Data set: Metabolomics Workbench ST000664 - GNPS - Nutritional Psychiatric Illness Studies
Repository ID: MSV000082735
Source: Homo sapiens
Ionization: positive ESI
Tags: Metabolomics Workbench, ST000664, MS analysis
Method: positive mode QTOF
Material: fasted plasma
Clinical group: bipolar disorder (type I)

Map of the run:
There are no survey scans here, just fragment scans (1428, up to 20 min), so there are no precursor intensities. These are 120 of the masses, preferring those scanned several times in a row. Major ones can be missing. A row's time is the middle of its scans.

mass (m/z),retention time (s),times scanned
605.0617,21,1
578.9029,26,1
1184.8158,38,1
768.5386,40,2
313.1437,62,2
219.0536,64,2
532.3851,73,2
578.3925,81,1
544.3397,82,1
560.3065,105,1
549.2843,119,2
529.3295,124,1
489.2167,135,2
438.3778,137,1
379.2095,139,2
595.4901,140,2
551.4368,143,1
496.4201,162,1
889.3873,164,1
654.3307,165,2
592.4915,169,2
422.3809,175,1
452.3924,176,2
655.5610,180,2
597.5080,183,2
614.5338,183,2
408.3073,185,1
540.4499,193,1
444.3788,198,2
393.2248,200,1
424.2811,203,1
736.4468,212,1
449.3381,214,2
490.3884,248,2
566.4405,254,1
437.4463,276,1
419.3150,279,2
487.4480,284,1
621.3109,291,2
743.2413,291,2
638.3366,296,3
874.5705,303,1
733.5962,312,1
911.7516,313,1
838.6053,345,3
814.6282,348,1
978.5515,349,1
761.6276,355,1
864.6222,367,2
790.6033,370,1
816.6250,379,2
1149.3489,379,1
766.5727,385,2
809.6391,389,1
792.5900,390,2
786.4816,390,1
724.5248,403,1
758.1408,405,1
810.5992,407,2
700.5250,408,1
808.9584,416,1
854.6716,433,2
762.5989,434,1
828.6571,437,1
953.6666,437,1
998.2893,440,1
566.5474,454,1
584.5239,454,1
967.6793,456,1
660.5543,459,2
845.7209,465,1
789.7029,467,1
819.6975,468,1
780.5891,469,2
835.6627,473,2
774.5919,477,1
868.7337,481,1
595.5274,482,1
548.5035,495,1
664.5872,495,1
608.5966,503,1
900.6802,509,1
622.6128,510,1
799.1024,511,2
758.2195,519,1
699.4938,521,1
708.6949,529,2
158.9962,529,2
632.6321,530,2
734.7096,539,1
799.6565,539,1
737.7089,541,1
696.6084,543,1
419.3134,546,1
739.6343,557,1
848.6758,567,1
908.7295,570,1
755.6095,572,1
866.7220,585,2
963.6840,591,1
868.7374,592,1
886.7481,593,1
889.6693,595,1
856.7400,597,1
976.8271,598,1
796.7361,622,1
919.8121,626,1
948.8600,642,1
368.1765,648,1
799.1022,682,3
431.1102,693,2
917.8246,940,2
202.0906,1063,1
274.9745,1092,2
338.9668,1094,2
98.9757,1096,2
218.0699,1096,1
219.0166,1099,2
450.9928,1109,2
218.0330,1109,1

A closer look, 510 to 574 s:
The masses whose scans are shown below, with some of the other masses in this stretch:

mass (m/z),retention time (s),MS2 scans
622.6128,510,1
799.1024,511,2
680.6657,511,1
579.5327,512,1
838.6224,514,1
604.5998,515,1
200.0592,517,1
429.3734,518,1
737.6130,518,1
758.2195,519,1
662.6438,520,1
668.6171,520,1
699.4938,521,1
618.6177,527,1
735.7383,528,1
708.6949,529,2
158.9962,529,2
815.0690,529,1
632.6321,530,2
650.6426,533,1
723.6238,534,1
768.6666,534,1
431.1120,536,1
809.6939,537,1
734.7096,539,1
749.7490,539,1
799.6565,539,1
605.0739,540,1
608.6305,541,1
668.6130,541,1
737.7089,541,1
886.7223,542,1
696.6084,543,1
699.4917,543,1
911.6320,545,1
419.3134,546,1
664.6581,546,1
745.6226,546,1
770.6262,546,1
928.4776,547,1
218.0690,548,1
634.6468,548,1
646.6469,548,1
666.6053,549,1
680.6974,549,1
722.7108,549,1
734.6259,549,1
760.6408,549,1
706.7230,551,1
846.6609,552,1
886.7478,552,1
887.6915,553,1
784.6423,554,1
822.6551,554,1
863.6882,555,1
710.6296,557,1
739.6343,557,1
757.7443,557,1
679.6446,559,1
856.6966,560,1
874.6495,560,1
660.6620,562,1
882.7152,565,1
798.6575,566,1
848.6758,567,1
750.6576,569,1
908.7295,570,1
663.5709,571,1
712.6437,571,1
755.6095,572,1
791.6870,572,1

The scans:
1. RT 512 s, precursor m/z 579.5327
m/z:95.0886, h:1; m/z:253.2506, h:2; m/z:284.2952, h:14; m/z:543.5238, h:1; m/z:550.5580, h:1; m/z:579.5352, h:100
Best ion formula, uncertain: C37H71O4+. This scan alone may not settle the call.

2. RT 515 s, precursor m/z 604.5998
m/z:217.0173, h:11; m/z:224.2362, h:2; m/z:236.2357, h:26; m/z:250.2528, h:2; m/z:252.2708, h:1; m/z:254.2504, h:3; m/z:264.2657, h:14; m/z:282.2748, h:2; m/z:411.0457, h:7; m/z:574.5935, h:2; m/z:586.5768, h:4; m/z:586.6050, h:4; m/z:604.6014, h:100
The ion is C40H78NO2+. This scan alone may not settle the call.

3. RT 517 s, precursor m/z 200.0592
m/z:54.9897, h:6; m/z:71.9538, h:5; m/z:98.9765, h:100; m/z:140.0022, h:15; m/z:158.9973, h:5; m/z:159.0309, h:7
Probably not a sample metabolite as such: calcium adduct ion, CaC7H14NO3+.

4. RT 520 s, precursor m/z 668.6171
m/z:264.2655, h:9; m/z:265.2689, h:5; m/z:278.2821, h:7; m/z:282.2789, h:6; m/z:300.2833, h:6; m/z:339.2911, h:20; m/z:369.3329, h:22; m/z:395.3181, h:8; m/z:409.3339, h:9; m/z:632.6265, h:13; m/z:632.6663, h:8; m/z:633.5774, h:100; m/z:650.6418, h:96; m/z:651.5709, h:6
The ion is C41H82NO5+. This scan alone may not settle the call.

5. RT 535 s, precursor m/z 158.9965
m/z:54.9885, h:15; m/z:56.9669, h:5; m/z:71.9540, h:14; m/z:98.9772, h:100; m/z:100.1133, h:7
Reads as inorganic or metal-containing ion.

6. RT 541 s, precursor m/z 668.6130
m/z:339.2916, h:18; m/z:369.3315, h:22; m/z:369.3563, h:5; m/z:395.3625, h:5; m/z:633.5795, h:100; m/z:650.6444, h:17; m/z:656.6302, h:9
Best ion formula, uncertain: C41H82NO5+.
Peak formulas, by exact mass: 633.5795 C41H77O4+ (loss of H2O + NH3)

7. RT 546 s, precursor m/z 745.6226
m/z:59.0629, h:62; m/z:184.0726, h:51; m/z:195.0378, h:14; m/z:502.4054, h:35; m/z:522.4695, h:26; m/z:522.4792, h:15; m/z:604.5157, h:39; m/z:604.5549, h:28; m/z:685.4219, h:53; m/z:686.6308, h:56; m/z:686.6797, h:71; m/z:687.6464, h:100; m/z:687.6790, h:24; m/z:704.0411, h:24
Level 3: SM 37:1;O2 | C42H85N2O6P | [M+H]+. Sum composition; the individual chains are not resolved.
Peak formulas, by exact mass: 502.4054 C28H57NO4P+; 184.0726 C5H15NO4P+

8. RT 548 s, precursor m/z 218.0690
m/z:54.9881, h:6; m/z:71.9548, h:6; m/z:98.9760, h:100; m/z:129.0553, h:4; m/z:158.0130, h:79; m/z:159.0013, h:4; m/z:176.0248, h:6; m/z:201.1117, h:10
Probably not a sample metabolite as such: calcium adduct ion, CaC7H16NO4+.

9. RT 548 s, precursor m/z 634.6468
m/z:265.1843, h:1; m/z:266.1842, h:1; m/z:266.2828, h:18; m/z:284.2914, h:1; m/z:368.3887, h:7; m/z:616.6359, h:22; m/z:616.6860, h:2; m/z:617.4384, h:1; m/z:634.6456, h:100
The ion is C42H84NO2+.
Peak formulas, by exact mass: 634.6456 C42H84NO2+ (precursor); 616.6359 C42H82NO+ (loss of H2O); 368.3887 C24H50NO+; 266.2828 C18H36N+

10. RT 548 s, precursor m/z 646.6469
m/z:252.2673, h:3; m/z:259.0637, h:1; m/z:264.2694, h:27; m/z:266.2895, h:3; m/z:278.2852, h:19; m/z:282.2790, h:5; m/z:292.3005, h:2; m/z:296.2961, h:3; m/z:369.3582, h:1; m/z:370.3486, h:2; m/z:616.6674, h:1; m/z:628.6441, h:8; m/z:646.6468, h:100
The ion is C43H84NO2+. Class: Sphingolipids.
Peak formulas, by exact mass: 646.6468 C43H84NO2+ (precursor); 296.2961 C19H38NO+; 292.3005 C20H38N+; 282.2790 C18H36NO+; 278.2852 C19H36N+; 264.2694 C18H34N+; 252.2673 C17H34N+

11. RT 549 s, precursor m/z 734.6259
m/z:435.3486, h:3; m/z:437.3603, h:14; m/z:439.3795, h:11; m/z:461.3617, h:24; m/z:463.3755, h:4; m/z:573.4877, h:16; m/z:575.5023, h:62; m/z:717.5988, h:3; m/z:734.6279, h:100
Level 3: TG 42:3 | C45H80O6 | [M+NH4]+. Sum composition; the individual chains are not resolved.
Peak formulas, by exact mass: 734.6279 C45H84NO6+ (precursor); 717.5988 C45H81O6+ (loss of NH3); 575.5023 C37H67O4+ (loss of C8H17NO2); 573.4877 C37H65O4+ (loss of C8H19NO2); 463.3755 C29H51O4+; 461.3617 C29H49O4+; 439.3795 C27H51O4+; 437.3603 C27H49O4+; 435.3486 C27H47O4+

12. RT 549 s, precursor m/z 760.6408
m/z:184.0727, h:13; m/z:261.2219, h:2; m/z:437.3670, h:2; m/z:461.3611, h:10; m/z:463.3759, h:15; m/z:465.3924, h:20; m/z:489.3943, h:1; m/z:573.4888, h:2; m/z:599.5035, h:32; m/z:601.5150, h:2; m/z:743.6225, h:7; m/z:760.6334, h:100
[M+NH4]+ of TG 44:4, C47H82O6 (rule-based lipid annotation).
Peak formulas, by exact mass: 743.6225 C47H83O6+ (loss of NH3); 599.5035 C39H67O4+ (loss of C8H19NO2); 573.4888 C37H65O4+ (loss of C10H21NO2); 489.3943 C31H53O4+; 465.3924 C29H53O4+; 463.3759 C29H51O4+; 461.3611 C29H49O4+; 261.2219 C18H29O+

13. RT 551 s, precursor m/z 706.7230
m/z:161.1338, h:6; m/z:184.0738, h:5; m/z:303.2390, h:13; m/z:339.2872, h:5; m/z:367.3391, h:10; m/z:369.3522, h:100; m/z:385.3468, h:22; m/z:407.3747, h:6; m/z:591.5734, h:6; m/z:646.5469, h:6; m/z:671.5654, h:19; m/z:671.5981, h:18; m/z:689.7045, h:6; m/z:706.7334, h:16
Ranked ion formulas (unconfirmed): C50H92N+, score 0.12.

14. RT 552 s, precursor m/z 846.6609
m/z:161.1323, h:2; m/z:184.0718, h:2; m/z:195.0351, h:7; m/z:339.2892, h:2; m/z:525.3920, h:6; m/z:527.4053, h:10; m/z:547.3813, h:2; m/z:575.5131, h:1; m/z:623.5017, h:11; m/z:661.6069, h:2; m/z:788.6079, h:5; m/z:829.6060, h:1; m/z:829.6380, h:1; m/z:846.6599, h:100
Neutral losses: NH3 to 829.6380. Small ions: 161.1323 C12H17+.

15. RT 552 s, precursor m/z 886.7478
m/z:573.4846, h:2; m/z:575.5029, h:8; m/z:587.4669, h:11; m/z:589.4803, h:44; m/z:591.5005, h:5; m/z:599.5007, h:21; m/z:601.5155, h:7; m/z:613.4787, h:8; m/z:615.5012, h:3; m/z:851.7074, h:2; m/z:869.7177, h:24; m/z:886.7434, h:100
Best ion formula, uncertain: C55H100NO7+.
Peak formulas, by exact mass: 886.7434 C55H100NO7+ (precursor); 869.7177 C55H97O7+ (loss of NH3); 851.7074 C55H95O6+ (loss of H2O + NH3); 615.5012 C39H67O5+; 601.5155 C39H69O4+; 599.5007 C39H67O4+; 591.5005 C37H67O5+; 589.4803 C37H65O5+; 587.4669 C37H63O5+; 575.5029 C37H67O4+; 573.4846 C37H65O4+

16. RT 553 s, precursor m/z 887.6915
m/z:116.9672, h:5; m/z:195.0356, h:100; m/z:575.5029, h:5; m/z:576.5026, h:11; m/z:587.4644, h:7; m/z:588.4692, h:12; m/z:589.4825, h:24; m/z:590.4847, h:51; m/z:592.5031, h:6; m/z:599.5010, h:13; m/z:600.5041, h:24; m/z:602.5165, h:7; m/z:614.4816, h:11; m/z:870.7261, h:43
Best ion formula, uncertain: C57H92NO6+. The selected precursor is its M+1 isotope peak.

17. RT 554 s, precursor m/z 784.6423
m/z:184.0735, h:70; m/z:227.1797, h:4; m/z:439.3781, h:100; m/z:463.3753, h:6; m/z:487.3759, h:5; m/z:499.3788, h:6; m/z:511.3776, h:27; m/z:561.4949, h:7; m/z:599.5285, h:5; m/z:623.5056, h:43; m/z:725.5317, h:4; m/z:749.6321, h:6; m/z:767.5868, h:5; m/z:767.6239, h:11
Lipid: TG 46:6 (C49H82O6, [M+NH4]+).
Peak formulas, by exact mass: 767.6239 C49H83O6+ (loss of NH3); 623.5056 C41H67O4+ (loss of C8H19NO2); 511.3776 C33H51O4+; 499.3788 C32H51O4+; 487.3759 C31H51O4+; 463.3753 C29H51O4+; 439.3781 C27H51O4+; 227.1797 C17H23+

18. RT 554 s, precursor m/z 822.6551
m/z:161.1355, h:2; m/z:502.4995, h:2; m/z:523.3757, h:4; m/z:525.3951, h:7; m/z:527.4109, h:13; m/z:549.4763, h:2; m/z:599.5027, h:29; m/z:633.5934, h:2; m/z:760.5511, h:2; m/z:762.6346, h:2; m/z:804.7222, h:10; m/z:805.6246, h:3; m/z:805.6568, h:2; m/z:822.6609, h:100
C52H88NO6+; most likely C52H84O6 as [M+NH4]+. No structure assigned. Class: Glycerolipids.
Peak formulas, by exact mass: 822.6609 C52H88NO6+ (precursor); 633.5934 C45H77O+ (loss of C7H11NO5); 599.5027 C39H67O4+; 527.4109 C34H55O4+; 525.3951 C34H53O4+; 523.3757 C34H51O4+; 502.4995 C34H64NO+

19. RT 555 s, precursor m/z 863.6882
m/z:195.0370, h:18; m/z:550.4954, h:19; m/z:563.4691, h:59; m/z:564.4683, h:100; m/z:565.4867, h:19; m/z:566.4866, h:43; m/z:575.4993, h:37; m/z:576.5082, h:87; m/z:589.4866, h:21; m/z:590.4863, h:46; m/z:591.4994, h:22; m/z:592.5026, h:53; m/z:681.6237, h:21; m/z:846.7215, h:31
Best ion formula, uncertain: C54H91N2O6+. This ion alone may not settle the call.
Peak formulas, by exact mass: 592.5026 C37H68O5+•; 591.4994 C37H67O5+; 575.4993 C32H67N2O6+; 566.4866 C42H62+•; 564.4683 C37H60N2O2+•; 563.4691 C35H63O5+

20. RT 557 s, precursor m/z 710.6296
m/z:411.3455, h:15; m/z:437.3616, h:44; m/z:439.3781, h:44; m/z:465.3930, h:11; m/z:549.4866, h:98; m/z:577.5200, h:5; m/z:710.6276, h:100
Lipid: TG 40:1 (C43H80O6, [M+NH4]+).
Peak formulas, by exact mass: 710.6276 C43H84NO6+ (precursor); 577.5200 C37H69O4+ (loss of C6H15NO2); 549.4866 C35H65O4+ (loss of C8H19NO2); 465.3930 C29H53O4+; 439.3781 C27H51O4+; 437.3616 C27H49O4+; 411.3455 C25H47O4+

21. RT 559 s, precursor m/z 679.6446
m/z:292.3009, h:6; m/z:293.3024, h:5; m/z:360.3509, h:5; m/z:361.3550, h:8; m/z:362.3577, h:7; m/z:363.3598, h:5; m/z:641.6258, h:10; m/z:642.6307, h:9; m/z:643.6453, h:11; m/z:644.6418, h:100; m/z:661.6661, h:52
Reads as inorganic or metal-containing ion.

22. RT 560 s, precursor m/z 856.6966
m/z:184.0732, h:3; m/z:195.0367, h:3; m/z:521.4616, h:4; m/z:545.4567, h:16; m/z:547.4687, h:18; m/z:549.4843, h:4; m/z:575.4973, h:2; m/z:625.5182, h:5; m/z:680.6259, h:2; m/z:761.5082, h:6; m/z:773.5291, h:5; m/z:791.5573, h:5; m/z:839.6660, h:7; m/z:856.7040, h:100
Best ion formula, uncertain: C53H94NO7+.
Peak formulas, by exact mass: 856.7040 C53H94NO7+ (precursor); 680.6259 C50H80+•; 625.5182 C41H69O4+; 547.4687 C35H63O4+; 545.4567 C35H61O4+; 521.4616 C36H59NO+•

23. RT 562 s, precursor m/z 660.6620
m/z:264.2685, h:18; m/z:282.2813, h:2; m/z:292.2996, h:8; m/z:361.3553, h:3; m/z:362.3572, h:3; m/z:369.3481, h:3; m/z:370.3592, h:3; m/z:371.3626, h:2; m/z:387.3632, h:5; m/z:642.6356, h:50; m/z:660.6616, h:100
ceramide; Cer 44:1;O2; C44H87NO3; [M+H-H2O]+. Sum composition; the individual chains are not resolved.
Peak formulas, by exact mass: 660.6616 C44H86NO2+ (precursor); 642.6356 C44H82O2+•; 292.2996 C20H38N+; 282.2813 C18H36NO+; 264.2685 C18H34N+

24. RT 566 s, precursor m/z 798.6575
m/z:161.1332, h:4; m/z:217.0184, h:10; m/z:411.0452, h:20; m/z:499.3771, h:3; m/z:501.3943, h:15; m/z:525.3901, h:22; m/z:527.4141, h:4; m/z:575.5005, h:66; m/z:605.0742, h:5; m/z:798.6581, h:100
Best ion formula, uncertain: C50H88NO6+.
Peak formulas, by exact mass: 798.6581 C50H88NO6+ (precursor); 575.5005 C37H67O4+; 501.3943 C32H53O4+; 499.3771 C32H51O4+; 161.1332 C12H17+

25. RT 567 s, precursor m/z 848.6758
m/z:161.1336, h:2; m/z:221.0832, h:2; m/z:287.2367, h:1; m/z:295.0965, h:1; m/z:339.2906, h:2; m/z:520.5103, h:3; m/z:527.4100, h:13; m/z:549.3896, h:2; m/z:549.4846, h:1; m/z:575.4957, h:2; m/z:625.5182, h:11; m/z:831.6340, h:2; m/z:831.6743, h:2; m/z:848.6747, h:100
Best ion formula, uncertain: C54H90NO6+.
Peak formulas, by exact mass: 848.6747 C54H90NO6+ (precursor); 831.6743 C54H89NO5+•; 625.5182 C41H69O4+; 549.4846 C35H65O4+; 527.4100 C34H55O4+; 520.5103 C34H66NO2+; 339.2906 C21H39O3+; 295.0965 C18H15O4+; 287.2367 C20H31O+; 221.0832 C15H11NO+•; 161.1336 C12H17+

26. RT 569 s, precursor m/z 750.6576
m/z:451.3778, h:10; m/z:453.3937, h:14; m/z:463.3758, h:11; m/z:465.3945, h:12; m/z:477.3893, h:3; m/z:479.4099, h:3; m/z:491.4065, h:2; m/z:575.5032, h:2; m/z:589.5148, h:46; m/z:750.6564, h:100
Level 3: TG 43:2 | C46H84O6 | [M+NH4]+. Sum composition; the individual chains are not resolved.
Peak formulas, by exact mass: 750.6564 C46H88NO6+ (precursor); 575.5032 C37H67O4+ (loss of C9H21NO2); 491.4065 C31H55O4+; 479.4099 C30H55O4+; 465.3945 C29H53O4+; 463.3758 C29H51O4+; 453.3937 C28H53O4+; 451.3778 C28H51O4+

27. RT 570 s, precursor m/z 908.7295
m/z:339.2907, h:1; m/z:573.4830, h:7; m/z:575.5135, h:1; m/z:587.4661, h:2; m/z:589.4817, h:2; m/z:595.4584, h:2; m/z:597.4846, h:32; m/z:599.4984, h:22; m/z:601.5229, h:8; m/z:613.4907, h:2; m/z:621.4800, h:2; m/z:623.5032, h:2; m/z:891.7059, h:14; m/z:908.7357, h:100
The ion is C57H98NO7+.
Peak formulas, by exact mass: 908.7357 C57H98NO7+ (precursor); 891.7059 C57H95O7+ (loss of NH3); 623.5032 C41H67O4+; 597.4846 C39H65O4+; 595.4584 C35H63O7+; 589.4817 C37H65O5+; 587.4661 C37H63O5+; 339.2907 C21H39O3+

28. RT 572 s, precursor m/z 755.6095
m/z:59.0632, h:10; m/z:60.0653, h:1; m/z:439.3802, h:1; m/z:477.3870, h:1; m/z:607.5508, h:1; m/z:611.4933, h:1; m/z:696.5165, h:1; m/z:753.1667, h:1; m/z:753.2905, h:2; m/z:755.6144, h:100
Comes out with scan 26, and the two masses fit one molecule, C46H84O6, as [M+NH4]+ there and [M+Na]+ here. So this ion is probably C46H84NaO6+.

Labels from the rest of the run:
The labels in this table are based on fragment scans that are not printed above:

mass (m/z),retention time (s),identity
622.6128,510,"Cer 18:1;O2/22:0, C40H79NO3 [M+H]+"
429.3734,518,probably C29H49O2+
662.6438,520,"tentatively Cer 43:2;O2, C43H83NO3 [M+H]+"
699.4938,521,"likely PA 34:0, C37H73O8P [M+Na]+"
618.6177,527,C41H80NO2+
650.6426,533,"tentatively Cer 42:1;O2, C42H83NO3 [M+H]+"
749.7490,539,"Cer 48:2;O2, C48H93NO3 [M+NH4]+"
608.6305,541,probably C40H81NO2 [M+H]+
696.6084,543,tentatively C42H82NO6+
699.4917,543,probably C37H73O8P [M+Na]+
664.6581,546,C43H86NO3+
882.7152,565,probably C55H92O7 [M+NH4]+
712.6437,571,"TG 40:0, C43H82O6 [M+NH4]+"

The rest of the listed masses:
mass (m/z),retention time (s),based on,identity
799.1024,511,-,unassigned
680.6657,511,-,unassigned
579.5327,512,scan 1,tentatively C37H71O4+
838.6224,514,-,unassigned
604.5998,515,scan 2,probably C40H78NO2+
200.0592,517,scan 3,probably a calcium adduct ion
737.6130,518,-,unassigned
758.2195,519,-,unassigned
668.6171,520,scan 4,probably C41H82NO5+
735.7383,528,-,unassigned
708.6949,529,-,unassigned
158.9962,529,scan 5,probably an inorganic or metal-containing ion
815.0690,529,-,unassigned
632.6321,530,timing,probably [M+H-H2O]+ of the molecule that gives 650.6426 (tentatively Cer 42:1;O2)
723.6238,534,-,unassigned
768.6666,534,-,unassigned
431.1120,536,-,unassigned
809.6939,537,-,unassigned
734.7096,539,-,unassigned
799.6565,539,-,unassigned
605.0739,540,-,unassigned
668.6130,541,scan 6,tentatively C41H82NO5+
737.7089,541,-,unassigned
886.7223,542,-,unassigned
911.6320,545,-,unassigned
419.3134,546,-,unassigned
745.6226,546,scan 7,"SM 37:1;O2, C42H85N2O6P [M+H]+"
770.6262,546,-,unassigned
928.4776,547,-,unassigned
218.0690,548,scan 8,probably a calcium adduct ion
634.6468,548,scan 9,C42H84NO2+
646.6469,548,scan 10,C43H84NO2+
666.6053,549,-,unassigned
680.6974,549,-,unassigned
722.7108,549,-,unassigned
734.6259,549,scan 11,"TG 42:3, C45H80O6 [M+NH4]+"
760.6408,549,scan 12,"TG 44:4, C47H82O6 [M+NH4]+"
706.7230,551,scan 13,unassigned
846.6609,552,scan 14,unassigned
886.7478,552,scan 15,tentatively C55H100NO7+
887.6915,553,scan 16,perhaps an isotope peak of C57H92NO6+
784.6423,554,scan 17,"TG 46:6, C49H82O6 [M+NH4]+"
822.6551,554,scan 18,probably C52H84O6 [M+NH4]+
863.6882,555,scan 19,tentatively C54H91N2O6+
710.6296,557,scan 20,"TG 40:1, C43H80O6 [M+NH4]+"
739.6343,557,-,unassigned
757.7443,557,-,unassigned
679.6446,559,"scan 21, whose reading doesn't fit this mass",unassigned
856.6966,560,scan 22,tentatively C53H94NO7+
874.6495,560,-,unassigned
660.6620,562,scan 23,"Cer 44:1;O2, C44H87NO3 [M+H-H2O]+"
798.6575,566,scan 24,tentatively C50H88NO6+
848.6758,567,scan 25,tentatively C54H90NO6+
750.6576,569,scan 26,"TG 43:2, C46H84O6 [M+NH4]+"
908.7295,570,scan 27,C57H98NO7+
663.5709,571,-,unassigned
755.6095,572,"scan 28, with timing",probably [M+Na]+ of the molecule that gives 750.6576 (TG 43:2)
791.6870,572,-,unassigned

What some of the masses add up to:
- At 533 s, 2 masses probably come from one molecule, tentatively Cer 42:1;O2 (C42H83NO3): 650.6426 [M+H]+ and 632.6321 [M+H-H2O]+.
- At 569 s, 2 masses probably come from one molecule, TG 43:2 (C46H84O6): 750.6576 [M+NH4]+ and 755.6095 [M+Na]+.